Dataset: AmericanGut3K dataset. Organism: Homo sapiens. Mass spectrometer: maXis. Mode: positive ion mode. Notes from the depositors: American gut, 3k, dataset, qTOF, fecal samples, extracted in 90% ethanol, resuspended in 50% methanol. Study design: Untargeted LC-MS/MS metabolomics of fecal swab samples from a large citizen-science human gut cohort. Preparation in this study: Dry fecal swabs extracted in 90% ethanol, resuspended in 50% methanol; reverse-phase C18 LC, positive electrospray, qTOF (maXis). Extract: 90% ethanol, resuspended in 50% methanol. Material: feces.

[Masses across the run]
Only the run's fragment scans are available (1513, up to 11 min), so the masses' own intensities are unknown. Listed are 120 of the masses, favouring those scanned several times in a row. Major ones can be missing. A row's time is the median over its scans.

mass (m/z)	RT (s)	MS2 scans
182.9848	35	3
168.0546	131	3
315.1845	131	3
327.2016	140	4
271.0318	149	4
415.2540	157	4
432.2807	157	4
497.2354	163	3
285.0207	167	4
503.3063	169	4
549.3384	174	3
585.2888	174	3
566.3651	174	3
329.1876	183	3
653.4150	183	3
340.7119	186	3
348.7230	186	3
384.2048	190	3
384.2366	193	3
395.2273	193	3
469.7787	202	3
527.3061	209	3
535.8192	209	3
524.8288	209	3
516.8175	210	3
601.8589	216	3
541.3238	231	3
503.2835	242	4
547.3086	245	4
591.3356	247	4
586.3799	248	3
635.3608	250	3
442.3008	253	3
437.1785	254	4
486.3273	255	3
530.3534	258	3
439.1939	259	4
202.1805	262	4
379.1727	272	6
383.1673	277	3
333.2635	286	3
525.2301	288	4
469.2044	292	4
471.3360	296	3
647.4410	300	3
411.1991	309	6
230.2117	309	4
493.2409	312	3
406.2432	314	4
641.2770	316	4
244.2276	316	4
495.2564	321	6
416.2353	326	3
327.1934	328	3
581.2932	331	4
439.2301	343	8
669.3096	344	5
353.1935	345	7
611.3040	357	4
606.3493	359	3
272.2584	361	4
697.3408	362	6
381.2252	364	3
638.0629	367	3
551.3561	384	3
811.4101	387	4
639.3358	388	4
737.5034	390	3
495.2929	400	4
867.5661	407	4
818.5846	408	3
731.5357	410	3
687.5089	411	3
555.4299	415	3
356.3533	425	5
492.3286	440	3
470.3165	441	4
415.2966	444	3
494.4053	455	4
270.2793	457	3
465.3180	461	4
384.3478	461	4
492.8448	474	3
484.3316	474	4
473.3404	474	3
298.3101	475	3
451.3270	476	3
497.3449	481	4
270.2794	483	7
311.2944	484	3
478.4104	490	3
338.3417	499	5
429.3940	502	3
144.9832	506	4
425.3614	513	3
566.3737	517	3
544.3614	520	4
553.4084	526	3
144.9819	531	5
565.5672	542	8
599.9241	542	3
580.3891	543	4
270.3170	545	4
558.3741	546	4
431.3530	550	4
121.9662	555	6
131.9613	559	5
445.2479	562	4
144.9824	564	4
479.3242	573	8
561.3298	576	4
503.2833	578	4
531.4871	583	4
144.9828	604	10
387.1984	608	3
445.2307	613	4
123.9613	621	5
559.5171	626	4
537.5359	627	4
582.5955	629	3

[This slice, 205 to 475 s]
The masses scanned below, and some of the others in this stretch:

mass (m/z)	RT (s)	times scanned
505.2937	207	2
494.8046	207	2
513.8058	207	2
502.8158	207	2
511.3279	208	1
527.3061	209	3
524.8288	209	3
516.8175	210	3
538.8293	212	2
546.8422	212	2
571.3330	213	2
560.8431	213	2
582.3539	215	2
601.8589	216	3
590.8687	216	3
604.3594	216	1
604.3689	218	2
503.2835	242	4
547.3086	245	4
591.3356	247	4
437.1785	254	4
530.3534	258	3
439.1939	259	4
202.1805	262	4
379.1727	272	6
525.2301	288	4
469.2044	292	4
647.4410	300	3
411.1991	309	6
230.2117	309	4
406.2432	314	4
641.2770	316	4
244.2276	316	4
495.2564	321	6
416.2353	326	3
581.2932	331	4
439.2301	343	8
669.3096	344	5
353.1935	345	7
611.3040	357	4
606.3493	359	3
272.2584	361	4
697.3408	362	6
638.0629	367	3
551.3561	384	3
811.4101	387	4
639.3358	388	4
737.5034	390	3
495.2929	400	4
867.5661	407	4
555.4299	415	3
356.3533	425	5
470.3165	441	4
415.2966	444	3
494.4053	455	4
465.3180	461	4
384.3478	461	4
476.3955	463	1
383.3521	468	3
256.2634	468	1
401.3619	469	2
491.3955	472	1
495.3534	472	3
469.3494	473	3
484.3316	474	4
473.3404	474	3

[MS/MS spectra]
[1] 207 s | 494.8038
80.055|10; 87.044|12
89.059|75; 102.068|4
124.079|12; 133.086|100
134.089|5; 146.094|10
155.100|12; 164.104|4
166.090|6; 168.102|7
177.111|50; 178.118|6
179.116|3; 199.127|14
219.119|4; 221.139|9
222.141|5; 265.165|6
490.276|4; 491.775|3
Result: Fragments with one fitting formula: 89.059 C4H9O2+, 87.044 C4H7O2+.

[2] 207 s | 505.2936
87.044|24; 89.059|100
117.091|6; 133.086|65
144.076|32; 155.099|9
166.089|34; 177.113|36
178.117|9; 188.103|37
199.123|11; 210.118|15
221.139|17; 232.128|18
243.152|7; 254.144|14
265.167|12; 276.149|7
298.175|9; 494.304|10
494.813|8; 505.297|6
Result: Fragments with one fitting formula: 117.091 C6H13O2+, 89.059 C4H9O2+, 87.044 C4H7O2+.

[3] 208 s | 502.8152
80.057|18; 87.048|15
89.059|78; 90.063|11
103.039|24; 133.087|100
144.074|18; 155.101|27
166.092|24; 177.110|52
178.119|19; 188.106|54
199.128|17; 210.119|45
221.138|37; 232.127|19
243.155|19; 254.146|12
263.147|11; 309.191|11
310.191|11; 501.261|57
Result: Fragments with one fitting formula: 103.039 C4H7O3+, 89.059 C4H9O2+.

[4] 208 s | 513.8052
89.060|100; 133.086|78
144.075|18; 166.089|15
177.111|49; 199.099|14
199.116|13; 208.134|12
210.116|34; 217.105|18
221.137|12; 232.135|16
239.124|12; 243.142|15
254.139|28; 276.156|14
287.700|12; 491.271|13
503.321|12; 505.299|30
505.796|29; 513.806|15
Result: Fragments with one fitting formula: 89.060 C4H9O2+.

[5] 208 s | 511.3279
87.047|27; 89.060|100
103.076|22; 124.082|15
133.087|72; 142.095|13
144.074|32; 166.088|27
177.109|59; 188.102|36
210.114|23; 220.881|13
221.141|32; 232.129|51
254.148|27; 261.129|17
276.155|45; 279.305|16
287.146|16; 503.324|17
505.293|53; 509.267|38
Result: Best ion formula, uncertain: C28H47O8+. This scan alone may not settle the call. Some main peaks are unassigned, so the spectrum may be mixed.

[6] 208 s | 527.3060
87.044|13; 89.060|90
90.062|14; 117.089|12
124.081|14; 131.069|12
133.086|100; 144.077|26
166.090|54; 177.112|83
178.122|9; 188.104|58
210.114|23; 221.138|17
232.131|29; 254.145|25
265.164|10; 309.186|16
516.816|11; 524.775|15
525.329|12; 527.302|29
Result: Best ion formula, uncertain: C24H47O12+. This scan alone may not settle the call. Estimated probability 0.89.
Annotated peaks:
- m/z 87.044 C4H7O2+
- m/z 89.060 C4H9O2+
- m/z 131.069 C6H11O3+
- m/z 177.112 C8H17O4+
- m/z 221.138 C10H21O5+
- m/z 265.164 C12H25O6+
- m/z 527.302 precursor
Candidates for C24H46O12 [M+H]+, with the chance of each:
- C#COCCOCCOCCOCCOCCOCCOCCOCCOCCOCCOCCO (0.11)
- C=C(C)C(=O)OCCOCCOCCOCCOCCOCCOCCOCCOCCOCCO (0.05)
- something else (0.84)

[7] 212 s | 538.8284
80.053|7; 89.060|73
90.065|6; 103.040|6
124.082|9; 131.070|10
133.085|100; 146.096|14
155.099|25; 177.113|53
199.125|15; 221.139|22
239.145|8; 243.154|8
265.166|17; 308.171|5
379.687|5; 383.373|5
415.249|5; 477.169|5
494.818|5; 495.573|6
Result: Fragments with one fitting formula: 146.096 C10H12N+, 89.060 C4H9O2+.

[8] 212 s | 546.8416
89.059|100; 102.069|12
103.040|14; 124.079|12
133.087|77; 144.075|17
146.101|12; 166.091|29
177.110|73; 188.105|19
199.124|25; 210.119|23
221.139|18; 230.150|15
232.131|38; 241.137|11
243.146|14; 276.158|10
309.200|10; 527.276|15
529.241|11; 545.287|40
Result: Fragments with one fitting formula: 103.040 C4H7O3+, 89.059 C4H9O2+.

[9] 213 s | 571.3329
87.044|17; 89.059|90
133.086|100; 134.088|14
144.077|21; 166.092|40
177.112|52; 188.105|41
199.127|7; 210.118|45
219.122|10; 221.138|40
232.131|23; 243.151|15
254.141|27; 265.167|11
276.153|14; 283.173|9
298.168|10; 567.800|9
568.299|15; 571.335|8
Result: Fragments with one fitting formula: 89.059 C4H9O2+, 87.044 C4H7O2+.

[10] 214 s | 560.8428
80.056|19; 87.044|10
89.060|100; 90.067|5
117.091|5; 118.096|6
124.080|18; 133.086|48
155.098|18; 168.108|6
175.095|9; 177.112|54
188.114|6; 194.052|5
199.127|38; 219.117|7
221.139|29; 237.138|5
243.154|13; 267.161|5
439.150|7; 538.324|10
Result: Fragments with one fitting formula: 89.060 C4H9O2+, 87.044 C4H7O2+.

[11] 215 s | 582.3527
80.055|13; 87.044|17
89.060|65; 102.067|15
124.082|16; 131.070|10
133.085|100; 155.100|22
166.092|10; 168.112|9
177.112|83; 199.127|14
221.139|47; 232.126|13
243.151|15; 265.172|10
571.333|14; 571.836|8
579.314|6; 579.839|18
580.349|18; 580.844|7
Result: Fragments with one fitting formula: 89.060 C4H9O2+, 87.044 C4H7O2+.

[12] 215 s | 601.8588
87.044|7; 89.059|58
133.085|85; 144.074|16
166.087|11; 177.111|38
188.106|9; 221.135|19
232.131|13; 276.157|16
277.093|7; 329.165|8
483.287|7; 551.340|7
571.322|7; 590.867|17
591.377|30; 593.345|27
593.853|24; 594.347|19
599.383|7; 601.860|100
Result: Fragments with one fitting formula: 166.087 C9H12NO2+, 89.059 C4H9O2+, 87.044 C4H7O2+.

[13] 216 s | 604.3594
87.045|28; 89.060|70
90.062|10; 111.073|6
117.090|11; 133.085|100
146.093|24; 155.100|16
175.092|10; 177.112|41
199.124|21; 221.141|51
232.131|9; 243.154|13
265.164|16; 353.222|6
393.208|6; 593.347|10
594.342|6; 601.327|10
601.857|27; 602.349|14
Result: Fragments with one fitting formula: 89.060 C4H9O2+, 87.045 C4H7O2+.

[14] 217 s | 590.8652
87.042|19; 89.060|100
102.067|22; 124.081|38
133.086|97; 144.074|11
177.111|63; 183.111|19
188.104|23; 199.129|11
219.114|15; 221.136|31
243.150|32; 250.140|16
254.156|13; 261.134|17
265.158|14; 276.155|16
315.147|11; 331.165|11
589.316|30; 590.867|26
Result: Fragments with one fitting formula: 89.060 C4H9O2+.

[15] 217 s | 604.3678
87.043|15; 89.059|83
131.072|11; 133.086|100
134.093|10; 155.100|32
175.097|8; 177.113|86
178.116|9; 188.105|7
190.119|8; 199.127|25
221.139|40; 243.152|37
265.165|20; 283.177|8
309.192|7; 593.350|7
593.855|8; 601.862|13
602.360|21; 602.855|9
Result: Best ion formula, uncertain: C30H54NO11+. This scan alone may not settle the call. Estimated probability 0.89.
Annotated peaks:
- m/z 87.043 C4H7O2+
- m/z 89.059 C4H9O2+
- m/z 175.097 C8H15O4+
- m/z 188.105 C12H14NO+
- m/z 221.139 C10H21O5+
- m/z 265.165 C12H25O6+
- m/z 309.192 C14H29O7+

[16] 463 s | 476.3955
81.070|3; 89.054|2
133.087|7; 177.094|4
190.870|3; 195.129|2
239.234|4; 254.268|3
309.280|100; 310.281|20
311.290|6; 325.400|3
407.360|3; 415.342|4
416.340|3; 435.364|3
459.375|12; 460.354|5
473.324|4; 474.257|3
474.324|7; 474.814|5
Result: Best ion formula, uncertain: C26H54NO6+. This scan alone may not settle the call. Some main peaks are unassigned, so the spectrum may be mixed.

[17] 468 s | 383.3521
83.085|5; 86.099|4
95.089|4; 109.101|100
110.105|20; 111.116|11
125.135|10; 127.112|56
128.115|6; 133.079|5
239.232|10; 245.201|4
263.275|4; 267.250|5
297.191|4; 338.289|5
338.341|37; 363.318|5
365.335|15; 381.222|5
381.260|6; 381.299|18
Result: C24H47O3+; most likely C24H46O3 as [M+H]+. No structure assigned. This scan alone may not settle the call. Estimated probability 0.75.
Annotated peaks:
- m/z 83.085 C6H11+
- m/z 109.101 C8H13+
- m/z 111.116 C8H15+
- m/z 127.112 C8H15O+

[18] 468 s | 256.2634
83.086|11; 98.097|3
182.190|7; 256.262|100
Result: C16H34NO+; most likely C16H33NO as [M+H]+. No structure assigned. Estimated probability 0.89.
Annotated peaks:
- m/z 83.086 C6H11+
- m/z 182.190 C12H24N+ (C4H10O lost)
- m/z 256.262 precursor
Candidates for C16H33NO [M+H]+, with the chance of each:
- 2-butoxy-4-tert-butyl-N-ethylcyclohexan-1-amine, CCCCOC1CC(C(C)(C)C)CCC1NCC (0.09)
- CCNC1CCC(C(C)(C)C)CC1OC(C)(C)C (0.04)
- something else (0.87)

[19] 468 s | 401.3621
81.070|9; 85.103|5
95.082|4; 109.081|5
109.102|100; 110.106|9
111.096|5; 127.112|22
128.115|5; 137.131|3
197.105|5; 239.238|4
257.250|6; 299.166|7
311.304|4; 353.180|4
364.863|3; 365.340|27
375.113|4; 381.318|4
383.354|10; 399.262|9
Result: Composition C24H49O4+; not identified further. Another ion of the same compound would help confirm this.

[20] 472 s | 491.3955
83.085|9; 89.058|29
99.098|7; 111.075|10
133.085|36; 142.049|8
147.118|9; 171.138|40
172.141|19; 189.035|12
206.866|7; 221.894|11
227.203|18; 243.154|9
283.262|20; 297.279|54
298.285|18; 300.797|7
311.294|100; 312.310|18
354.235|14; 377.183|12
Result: C27H55O7+; most likely C27H54O7 as [M+H]+. No structure assigned. This scan alone may not settle the call. Estimated probability 0.90.
Annotated peaks:
- m/z 83.085 C6H11+
- m/z 171.138 C10H19O2+
- m/z 283.262 C18H35O2+
- m/z 297.279 C19H37O2+
- m/z 311.294 C20H39O2+
Candidates for C27H54O7 [M+H]+, with the chance of each:
- CCCCCCCCCCCCCCCCC(=O)OCCOCCOCCOCCOCCO (in silico) (0.15)
- something else (0.85)

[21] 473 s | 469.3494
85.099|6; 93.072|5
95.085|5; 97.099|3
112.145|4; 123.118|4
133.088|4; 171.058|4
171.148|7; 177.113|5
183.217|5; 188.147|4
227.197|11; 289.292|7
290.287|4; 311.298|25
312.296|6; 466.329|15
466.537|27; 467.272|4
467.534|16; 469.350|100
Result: Fragments with one fitting formula: 95.085 C7H11+.

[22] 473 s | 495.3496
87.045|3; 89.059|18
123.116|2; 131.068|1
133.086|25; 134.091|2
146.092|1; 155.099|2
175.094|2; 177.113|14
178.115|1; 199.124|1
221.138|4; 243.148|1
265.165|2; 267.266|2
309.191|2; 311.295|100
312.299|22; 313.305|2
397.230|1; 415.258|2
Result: Best ion formula, uncertain: C32H47O4+. This scan alone may not settle the call. Estimated probability 0.68.
Annotated peaks:
- m/z 311.295 C20H39O2+

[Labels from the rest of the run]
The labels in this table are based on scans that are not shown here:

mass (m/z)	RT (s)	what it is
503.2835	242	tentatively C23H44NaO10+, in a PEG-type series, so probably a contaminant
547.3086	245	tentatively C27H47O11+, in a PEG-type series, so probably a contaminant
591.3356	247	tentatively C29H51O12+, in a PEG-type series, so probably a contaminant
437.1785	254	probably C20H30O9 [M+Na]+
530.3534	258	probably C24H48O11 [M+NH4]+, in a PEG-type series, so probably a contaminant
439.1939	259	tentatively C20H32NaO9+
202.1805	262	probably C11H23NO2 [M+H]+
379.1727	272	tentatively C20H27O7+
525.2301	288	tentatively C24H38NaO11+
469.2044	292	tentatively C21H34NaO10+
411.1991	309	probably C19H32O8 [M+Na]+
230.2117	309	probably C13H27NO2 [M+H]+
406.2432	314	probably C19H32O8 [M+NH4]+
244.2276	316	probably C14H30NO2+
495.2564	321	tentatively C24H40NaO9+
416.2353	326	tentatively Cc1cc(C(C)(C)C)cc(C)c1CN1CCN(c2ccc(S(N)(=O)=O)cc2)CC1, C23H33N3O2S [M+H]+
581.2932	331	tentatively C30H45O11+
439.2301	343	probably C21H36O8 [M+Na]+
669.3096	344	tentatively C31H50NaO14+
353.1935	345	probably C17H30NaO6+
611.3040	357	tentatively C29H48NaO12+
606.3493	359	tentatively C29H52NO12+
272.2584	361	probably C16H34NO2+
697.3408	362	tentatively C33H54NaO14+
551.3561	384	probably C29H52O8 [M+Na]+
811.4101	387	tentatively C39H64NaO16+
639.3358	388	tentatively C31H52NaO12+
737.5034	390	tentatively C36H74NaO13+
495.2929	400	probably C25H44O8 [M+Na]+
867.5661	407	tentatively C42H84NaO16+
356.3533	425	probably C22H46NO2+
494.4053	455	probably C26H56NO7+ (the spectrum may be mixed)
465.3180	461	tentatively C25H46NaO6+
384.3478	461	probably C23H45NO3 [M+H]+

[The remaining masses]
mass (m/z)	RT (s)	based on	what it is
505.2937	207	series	probably an ethoxylated polymer, one of a series 44.026 Da apart in neutral mass
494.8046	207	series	probably an ethoxylated polymer, one of a series 44.026 Da apart in neutral mass
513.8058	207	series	probably an ethoxylated polymer, one of a series 44.026 Da apart in neutral mass
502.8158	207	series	probably an ethoxylated polymer, one of a series 44.026 Da apart in neutral mass
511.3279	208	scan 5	tentatively C28H47O8+ (the spectrum may be mixed)
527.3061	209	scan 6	tentatively C24H47O12+, in a PEG-type series, so probably a contaminant
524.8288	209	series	probably an ethoxylated polymer, one of a series 44.026 Da apart in neutral mass
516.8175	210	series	probably an ethoxylated polymer, one of a series 44.026 Da apart in neutral mass
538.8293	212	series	probably an ethoxylated polymer, one of a series 44.026 Da apart in neutral mass
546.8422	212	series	probably an ethoxylated polymer, one of a series 44.026 Da apart in neutral mass
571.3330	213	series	probably an ethoxylated polymer, one of a series 44.026 Da apart in neutral mass
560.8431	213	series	probably an ethoxylated polymer, one of a series 44.026 Da apart in neutral mass
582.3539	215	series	probably an ethoxylated polymer, one of a series 44.026 Da apart in neutral mass
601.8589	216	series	probably an ethoxylated polymer, one of a series 44.026 Da apart in neutral mass
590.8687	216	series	probably an ethoxylated polymer, one of a series 44.026 Da apart in neutral mass
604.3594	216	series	probably an ethoxylated polymer, one of a series 44.026 Da apart in neutral mass
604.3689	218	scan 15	tentatively C30H54NO11+, in a PEG-type series, so probably a contaminant
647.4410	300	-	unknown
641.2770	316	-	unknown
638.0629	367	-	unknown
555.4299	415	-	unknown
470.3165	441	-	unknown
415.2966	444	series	probably an ethoxylated polymer, one of a series 44.026 Da apart in neutral mass
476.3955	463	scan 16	tentatively C26H54NO6+ (the spectrum may be mixed)
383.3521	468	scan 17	probably C24H46O3 [M+H]+
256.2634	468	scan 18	probably C16H33NO [M+H]+
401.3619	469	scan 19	probably C24H49O4+
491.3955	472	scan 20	probably C27H54O7 [M+H]+
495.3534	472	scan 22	tentatively C32H47O4+
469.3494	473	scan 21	unknown
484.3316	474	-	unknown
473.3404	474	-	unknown